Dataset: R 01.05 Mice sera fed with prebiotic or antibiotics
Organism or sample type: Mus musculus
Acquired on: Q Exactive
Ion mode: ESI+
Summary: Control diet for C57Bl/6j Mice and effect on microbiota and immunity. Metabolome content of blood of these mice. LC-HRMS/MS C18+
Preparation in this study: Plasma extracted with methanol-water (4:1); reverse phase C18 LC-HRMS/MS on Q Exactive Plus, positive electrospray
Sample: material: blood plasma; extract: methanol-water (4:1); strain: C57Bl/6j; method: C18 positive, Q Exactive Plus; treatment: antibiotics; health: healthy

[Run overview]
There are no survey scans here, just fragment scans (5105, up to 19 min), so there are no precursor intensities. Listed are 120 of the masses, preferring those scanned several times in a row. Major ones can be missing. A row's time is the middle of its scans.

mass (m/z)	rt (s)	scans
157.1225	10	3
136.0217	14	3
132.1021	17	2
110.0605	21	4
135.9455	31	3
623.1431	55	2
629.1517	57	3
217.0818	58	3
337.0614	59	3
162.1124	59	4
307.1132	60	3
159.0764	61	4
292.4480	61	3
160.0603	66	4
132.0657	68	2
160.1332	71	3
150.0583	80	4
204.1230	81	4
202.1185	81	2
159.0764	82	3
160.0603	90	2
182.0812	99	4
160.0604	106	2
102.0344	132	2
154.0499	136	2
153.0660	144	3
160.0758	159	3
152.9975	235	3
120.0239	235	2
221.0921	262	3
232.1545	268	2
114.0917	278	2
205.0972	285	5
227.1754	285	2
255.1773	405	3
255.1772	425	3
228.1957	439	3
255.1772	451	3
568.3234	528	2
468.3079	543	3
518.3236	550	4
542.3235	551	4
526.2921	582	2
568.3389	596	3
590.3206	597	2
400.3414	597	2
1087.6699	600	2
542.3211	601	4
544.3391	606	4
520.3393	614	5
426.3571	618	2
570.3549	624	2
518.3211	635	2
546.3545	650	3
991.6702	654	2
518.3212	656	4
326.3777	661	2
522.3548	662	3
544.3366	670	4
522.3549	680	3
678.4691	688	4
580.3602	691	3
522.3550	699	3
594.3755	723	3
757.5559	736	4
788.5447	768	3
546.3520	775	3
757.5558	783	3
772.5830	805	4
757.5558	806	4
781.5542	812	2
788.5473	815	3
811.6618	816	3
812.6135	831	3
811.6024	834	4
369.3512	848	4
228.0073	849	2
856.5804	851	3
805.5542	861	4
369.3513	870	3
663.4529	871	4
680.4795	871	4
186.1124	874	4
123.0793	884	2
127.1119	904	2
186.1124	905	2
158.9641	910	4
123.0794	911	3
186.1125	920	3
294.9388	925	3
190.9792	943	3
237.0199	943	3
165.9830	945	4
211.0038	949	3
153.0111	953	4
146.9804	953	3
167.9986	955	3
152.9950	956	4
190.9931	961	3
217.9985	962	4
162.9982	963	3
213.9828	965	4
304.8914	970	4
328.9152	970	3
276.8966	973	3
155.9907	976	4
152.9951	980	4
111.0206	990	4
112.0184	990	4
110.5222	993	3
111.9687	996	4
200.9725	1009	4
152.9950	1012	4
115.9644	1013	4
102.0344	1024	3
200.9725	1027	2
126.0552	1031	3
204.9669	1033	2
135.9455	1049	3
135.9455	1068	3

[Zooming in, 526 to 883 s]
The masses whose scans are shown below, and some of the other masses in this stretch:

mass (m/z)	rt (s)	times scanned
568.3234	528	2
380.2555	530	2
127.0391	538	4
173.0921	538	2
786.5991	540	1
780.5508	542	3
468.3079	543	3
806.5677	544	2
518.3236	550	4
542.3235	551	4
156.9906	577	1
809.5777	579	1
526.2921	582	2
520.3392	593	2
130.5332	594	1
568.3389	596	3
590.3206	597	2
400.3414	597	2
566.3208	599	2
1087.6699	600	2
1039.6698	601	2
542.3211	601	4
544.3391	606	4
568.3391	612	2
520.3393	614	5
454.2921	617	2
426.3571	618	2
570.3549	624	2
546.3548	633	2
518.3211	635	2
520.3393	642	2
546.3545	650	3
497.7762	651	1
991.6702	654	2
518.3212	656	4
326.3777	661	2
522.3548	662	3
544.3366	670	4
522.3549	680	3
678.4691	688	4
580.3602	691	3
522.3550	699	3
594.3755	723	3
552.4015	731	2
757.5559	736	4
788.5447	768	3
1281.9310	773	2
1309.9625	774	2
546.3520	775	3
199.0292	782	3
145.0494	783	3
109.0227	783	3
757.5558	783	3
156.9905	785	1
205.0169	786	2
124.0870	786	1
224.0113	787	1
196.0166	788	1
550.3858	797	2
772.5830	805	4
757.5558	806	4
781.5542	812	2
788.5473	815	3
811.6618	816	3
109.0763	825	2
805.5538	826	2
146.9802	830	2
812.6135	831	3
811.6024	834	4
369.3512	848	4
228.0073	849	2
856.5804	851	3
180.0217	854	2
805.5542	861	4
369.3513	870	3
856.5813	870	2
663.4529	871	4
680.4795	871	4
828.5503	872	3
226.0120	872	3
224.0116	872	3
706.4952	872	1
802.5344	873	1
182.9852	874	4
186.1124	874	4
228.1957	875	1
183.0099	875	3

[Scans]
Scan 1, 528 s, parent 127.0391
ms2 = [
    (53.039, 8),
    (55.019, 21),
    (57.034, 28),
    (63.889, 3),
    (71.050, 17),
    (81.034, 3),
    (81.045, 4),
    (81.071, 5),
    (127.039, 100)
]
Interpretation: Fragments: 57.034 C3H5O+, 55.019 C3H3O+. Ion formula C6H7O3+; adduct and structure open.

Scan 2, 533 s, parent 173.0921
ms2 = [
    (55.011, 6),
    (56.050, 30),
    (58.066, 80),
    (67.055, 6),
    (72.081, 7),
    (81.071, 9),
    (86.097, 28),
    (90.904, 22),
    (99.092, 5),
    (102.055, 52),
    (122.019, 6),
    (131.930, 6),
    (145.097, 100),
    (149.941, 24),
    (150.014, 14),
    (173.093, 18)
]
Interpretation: Ion formula C7H13N2O3+; adduct and structure open.

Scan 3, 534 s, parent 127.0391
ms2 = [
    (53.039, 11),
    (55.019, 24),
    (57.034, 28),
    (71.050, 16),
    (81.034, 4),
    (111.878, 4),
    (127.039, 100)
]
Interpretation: Assigned product ions: 57.034 C3H5O+, 55.019 C3H3O+. Ion formula C6H7O3+; adduct and structure open.

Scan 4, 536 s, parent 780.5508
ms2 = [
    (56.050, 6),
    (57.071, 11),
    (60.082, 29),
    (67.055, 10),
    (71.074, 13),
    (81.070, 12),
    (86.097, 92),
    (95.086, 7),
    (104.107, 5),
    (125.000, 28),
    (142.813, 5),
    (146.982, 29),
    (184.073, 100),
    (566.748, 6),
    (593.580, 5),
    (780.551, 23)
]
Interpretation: Ion formula C42H80NNaO8P+; adduct and structure open. This ion alone may not settle the call.

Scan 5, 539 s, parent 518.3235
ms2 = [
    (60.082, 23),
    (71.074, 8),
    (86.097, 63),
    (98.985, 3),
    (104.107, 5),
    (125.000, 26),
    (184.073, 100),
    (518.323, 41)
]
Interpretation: Fragments are those of a lysophosphatidylcholine. Mass fits LPC 18:3, C26H48NO7P, as [M+H]+.

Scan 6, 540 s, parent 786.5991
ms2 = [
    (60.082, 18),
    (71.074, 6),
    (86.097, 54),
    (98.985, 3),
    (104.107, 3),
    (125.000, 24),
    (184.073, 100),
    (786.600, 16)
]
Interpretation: [M+H]+ of PC 36:2, C44H84NO8P (rule-based lipid annotation).

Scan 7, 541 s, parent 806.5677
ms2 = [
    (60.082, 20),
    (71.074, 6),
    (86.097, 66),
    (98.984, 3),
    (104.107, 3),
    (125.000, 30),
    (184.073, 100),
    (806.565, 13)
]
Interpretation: Fragments: 184.073 C5H15NO4P+, 125.000 C2H6O4P+, 86.097 C5H12N+, 60.082 C3H10N+. [M+H]+ of PC 38:6, C46H80NO8P (rule-based lipid annotation).

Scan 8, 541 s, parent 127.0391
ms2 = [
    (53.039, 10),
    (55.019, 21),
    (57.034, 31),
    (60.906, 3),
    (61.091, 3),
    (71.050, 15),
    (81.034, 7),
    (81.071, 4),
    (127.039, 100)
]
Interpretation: Fragment formulas: 71.050 C4H7O+, 57.034 C3H5O+, 55.019 C3H3O+, 53.039 C4H5+. Ion formula C6H7O3+; adduct and structure open.

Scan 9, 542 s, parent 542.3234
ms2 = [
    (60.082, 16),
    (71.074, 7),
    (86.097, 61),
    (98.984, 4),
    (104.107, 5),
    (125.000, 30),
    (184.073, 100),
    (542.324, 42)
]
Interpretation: Fragment formulas: 184.073 C5H15NO4P+, 125.000 C2H6O4P+, 104.107 C5H14NO+, 86.097 C5H12N+, 60.082 C3H10N+. Fragments are those of a lysophosphatidylcholine. Mass fits LPC 20:5, C28H48NO7P, as [M+H]+.

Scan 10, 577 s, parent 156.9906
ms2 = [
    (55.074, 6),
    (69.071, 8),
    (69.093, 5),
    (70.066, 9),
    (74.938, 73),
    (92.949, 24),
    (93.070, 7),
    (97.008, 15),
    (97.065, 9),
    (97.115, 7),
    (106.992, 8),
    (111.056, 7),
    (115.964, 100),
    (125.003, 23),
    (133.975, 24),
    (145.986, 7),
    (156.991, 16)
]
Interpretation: Reads as inorganic or metal-containing ion.

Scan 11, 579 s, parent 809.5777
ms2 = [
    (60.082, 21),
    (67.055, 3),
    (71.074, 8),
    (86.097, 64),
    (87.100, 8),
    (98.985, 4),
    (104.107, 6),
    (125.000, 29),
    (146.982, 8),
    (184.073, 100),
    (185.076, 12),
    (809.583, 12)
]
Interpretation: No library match. No formula scored well.

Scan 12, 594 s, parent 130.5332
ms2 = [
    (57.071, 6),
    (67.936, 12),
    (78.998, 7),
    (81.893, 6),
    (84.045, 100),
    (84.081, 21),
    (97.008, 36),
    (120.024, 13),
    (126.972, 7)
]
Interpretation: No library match. No formula scored well.

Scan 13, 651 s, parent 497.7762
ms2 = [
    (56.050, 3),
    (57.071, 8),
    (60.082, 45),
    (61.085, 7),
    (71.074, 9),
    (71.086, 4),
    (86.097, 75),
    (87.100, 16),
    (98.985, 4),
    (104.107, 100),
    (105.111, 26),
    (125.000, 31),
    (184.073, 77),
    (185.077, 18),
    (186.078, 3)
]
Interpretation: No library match. No formula scored well.

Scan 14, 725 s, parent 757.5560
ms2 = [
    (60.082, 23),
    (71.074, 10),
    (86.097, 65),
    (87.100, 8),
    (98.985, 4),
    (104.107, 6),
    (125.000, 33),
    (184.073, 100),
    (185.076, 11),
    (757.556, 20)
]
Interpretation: [M+H]+ of PC 34:3, C42H78NO8P. What was isolated is the M+1 isotope of that ion.

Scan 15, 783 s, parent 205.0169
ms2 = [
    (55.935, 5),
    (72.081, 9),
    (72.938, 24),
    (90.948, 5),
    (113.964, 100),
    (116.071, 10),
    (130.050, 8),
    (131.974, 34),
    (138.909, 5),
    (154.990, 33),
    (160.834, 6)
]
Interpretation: Reads as inorganic or metal-containing ion.

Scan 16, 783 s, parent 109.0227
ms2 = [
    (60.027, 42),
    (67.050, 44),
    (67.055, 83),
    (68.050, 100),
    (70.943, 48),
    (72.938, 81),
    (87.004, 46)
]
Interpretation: Reads as inorganic or metal-containing ion. This scan alone may not settle the call.

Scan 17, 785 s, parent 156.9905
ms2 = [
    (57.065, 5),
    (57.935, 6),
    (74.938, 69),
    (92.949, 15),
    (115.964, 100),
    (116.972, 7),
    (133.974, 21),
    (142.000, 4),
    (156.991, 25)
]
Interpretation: Reads as inorganic or metal-containing ion.

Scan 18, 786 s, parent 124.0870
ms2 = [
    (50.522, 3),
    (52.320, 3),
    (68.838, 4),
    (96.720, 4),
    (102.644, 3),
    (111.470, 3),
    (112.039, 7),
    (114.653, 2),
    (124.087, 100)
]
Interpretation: Best ion formula, uncertain: C6H10N3+. This scan alone may not settle the call.

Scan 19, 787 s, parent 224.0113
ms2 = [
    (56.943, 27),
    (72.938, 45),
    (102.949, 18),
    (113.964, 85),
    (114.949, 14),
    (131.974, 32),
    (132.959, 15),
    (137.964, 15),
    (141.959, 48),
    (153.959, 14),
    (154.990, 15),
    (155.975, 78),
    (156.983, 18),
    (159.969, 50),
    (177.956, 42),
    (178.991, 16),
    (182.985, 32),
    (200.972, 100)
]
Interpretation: Reads as inorganic or metal-containing ion.

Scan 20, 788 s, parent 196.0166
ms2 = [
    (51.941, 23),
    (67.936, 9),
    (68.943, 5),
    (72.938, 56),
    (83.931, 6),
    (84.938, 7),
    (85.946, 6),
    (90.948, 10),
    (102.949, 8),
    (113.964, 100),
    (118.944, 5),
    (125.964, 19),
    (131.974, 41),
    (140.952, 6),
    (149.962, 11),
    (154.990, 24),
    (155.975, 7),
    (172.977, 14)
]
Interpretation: Reads as inorganic or metal-containing ion.

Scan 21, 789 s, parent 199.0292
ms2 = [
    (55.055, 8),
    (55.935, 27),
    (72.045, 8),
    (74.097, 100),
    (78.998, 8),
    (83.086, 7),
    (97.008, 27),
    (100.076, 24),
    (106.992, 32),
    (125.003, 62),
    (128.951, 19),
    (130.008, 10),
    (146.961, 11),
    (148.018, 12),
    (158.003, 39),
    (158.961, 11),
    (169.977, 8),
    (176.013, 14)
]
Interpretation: Reads as inorganic or metal-containing ion. This scan alone may not settle the call.

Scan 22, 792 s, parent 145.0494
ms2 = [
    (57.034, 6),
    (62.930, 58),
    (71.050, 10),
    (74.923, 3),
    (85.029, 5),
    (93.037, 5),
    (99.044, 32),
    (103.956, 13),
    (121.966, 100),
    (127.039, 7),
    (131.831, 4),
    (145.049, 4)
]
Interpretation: Fragment formulas: 127.039 C6H7O3+, 99.044 C5H7O2+, 85.029 C4H5O2+, 71.050 C4H7O+, 57.034 C3H5O+. Ion formula C6H9O4+; adduct and structure open. Some main peaks are unassigned, so the spectrum may be mixed.

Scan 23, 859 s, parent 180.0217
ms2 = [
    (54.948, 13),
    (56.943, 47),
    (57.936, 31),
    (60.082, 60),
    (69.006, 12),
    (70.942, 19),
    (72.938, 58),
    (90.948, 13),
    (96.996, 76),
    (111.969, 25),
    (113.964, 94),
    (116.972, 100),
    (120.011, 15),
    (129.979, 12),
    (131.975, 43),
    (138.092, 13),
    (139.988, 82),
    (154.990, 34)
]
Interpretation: Reads as inorganic or metal-containing ion.

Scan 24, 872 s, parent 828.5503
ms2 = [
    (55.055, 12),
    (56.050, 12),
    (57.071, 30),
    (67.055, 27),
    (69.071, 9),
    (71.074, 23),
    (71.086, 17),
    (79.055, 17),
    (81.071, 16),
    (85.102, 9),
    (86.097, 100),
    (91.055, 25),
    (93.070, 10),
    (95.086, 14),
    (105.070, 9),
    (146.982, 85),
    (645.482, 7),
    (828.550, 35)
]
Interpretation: Probably PC 38:6, C46H80NO8P, as [M+Na]+.

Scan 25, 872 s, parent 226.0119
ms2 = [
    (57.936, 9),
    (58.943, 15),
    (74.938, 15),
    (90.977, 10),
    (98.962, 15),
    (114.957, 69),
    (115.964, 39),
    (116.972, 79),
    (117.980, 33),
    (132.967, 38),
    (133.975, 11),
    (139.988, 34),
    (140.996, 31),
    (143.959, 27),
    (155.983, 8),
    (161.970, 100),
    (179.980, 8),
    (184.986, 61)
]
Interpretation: Reads as inorganic or metal-containing ion.

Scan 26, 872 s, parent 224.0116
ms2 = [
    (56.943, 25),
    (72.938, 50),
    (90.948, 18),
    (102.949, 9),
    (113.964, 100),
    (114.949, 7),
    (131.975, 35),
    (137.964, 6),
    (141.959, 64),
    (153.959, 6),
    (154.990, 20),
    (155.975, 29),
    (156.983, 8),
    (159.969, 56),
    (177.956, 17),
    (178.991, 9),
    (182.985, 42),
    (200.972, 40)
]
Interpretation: Reads as inorganic or metal-containing ion.

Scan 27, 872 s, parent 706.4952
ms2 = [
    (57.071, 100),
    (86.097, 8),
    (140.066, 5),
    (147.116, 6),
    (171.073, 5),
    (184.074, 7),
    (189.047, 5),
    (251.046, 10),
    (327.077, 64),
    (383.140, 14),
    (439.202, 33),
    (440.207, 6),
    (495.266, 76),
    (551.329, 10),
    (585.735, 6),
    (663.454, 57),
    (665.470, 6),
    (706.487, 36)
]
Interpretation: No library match. No formula scored well.

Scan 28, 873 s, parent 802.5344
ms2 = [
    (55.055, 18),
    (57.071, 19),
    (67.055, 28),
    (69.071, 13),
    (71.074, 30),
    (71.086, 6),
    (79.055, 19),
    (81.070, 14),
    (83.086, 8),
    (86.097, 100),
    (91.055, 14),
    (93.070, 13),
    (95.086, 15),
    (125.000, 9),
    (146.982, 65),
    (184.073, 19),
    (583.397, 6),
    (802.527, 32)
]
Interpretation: Ion formula C44H78NNaO8P+; adduct and structure open.

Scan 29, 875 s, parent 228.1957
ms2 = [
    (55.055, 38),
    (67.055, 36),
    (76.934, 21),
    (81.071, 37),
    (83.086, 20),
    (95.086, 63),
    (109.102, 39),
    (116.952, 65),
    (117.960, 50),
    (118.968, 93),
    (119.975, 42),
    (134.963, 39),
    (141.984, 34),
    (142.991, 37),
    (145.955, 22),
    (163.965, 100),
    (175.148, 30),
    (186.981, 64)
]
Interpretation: Assigned ions: 109.102 C8H13+, 95.086 C7H11+, 81.071 C6H9+, 55.055 C4H7+. Ion formula C13H26NO2+; adduct and structure open. Some main peaks are unassigned, so the spectrum may be mixed.

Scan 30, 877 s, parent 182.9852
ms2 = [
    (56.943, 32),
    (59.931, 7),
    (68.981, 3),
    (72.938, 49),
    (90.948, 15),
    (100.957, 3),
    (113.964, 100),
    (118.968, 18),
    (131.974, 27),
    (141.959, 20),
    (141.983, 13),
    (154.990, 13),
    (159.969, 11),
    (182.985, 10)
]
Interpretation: Reads as inorganic or metal-containing ion.

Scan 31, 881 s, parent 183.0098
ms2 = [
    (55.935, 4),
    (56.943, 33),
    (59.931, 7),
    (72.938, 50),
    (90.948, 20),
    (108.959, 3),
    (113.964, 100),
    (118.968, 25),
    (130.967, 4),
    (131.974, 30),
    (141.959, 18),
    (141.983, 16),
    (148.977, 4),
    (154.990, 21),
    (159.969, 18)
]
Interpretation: Reads as inorganic or metal-containing ion.

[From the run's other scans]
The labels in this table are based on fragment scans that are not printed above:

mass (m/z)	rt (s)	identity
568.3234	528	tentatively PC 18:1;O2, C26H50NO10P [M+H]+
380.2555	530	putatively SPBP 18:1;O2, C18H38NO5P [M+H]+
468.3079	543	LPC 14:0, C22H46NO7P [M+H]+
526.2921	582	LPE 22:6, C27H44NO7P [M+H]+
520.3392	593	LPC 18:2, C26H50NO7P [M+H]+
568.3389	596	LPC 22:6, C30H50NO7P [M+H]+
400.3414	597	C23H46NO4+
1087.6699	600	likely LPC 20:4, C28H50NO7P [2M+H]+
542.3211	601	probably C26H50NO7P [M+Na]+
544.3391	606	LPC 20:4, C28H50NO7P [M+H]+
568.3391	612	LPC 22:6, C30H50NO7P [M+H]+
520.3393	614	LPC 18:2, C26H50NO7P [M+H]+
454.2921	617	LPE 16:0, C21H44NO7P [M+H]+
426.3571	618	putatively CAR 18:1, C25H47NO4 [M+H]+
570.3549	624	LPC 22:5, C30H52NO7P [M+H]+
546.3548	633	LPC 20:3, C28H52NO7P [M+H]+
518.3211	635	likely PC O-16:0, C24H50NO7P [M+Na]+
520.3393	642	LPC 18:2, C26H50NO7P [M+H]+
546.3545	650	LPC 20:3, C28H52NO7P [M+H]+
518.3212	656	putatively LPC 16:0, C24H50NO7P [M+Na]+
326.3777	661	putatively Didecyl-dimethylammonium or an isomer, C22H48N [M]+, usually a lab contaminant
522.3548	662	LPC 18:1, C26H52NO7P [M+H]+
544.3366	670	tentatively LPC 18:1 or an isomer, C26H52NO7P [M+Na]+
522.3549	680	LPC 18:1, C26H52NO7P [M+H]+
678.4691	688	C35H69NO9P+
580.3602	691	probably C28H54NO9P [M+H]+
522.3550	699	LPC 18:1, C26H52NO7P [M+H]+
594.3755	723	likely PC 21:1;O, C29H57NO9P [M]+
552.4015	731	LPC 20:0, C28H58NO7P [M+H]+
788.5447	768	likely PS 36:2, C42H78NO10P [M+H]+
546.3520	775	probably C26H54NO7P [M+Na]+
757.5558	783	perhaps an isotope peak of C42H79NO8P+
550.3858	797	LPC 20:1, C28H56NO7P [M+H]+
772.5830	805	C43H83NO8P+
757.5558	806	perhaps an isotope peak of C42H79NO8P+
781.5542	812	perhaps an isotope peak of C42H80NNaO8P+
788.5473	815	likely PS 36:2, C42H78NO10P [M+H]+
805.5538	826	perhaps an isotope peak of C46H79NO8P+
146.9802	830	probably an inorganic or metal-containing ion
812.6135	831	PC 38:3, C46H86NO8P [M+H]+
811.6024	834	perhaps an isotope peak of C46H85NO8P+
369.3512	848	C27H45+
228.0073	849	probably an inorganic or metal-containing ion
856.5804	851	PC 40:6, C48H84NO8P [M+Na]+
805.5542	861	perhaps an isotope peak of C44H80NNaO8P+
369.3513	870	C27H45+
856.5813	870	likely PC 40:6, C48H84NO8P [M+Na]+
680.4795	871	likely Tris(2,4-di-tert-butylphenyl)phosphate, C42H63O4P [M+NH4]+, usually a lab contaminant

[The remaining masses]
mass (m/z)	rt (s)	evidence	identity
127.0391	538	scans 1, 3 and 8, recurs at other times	C6H7O3+ (perhaps background, or a peak's tail)
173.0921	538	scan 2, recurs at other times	C7H13N2O3+ (perhaps background, or a peak's tail)
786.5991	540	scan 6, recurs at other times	PC 36:2, C44H84NO8P [M+H]+ (perhaps background, or a peak's tail)
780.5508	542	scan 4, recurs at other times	probably C42H80NNaO8P+ (perhaps background, or a peak's tail)
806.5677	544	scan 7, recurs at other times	PC 38:6, C46H80NO8P [M+H]+ (perhaps background, or a peak's tail)
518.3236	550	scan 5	LPC 18:3, C26H48NO7P [M+H]+
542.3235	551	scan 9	LPC 20:5, C28H48NO7P [M+H]+
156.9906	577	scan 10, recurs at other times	probably an inorganic or metal-containing ion (perhaps background, or a peak's tail)
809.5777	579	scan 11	unlabelled
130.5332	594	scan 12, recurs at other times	unlabelled (perhaps background, or a peak's tail)
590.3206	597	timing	probably [M+Na]+ of the molecule that gives 568.3389 (LPC 22:6)
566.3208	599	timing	probably [M+Na]+ of the molecule that gives 1087.6699 (likely LPC 20:4)
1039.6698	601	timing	probably [2M+H]+ of the molecule that gives 542.3211 (C26H50NO7P)
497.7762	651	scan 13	unlabelled
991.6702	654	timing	probably [2M+H]+ of the molecule that gives 518.3212 (putatively LPC 16:0)
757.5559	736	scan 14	perhaps an isotope peak of C42H79NO8P+
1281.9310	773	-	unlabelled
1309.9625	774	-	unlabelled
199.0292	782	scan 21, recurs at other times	probably an inorganic or metal-containing ion (perhaps background, or a peak's tail)
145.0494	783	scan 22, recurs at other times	probably C6H9O4+ (the spectrum may be mixed) (perhaps background, or a peak's tail)
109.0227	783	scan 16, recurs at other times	probably an inorganic or metal-containing ion (perhaps background, or a peak's tail)
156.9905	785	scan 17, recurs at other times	probably an inorganic or metal-containing ion (perhaps background, or a peak's tail)
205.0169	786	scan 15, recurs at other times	probably an inorganic or metal-containing ion (perhaps background, or a peak's tail)
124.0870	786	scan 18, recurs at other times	tentatively C6H10N3+ (perhaps background, or a peak's tail)
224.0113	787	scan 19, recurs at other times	probably an inorganic or metal-containing ion (perhaps background, or a peak's tail)
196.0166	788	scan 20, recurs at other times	probably an inorganic or metal-containing ion (perhaps background, or a peak's tail)
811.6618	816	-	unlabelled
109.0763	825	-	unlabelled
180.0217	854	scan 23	probably an inorganic or metal-containing ion
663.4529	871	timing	probably [M+H]+ of the molecule that gives 680.4795 (likely Tris(2,4-di-tert-butylphenyl)phosphate), usually a lab contaminant
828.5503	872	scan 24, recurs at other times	likely PC 38:6, C46H80NO8P [M+Na]+ (perhaps background, or a peak's tail)
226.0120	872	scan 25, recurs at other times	probably an inorganic or metal-containing ion (perhaps background, or a peak's tail)
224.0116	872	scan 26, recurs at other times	probably an inorganic or metal-containing ion (perhaps background, or a peak's tail)
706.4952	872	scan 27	unlabelled
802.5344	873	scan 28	C44H78NNaO8P+
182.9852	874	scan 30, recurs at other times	probably an inorganic or metal-containing ion (perhaps background, or a peak's tail)
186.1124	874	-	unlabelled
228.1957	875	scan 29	probably C13H26NO2+ (the spectrum may be mixed)
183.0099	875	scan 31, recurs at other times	probably an inorganic or metal-containing ion (perhaps background, or a peak's tail)

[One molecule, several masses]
- At 596 s, 2 masses probably come from one molecule, LPC 22:6 (C30H50NO7P): 568.3389 [M+H]+ and 590.3206 [M+Na]+.
- At 600 s, 2 masses probably come from one molecule, likely LPC 20:4 (C28H50NO7P): 1087.6699 [2M+H]+ and 566.3208 [M+Na]+.
- At 601 s, 2 masses probably come from one molecule, C26H50NO7P: 542.3211 [M+Na]+ and 1039.6698 [2M+H]+.
- At 656 s, 2 masses probably come from one molecule, putatively LPC 16:0 (C24H50NO7P): 518.3212 [M+Na]+ and 991.6702 [2M+H]+.
- At 871 s, 2 masses probably come from one molecule, likely Tris(2,4-di-tert-butylphenyl)phosphate (C42H63O4P), usually a lab contaminant: 680.4795 [M+NH4]+ and 663.4529 [M+H]+.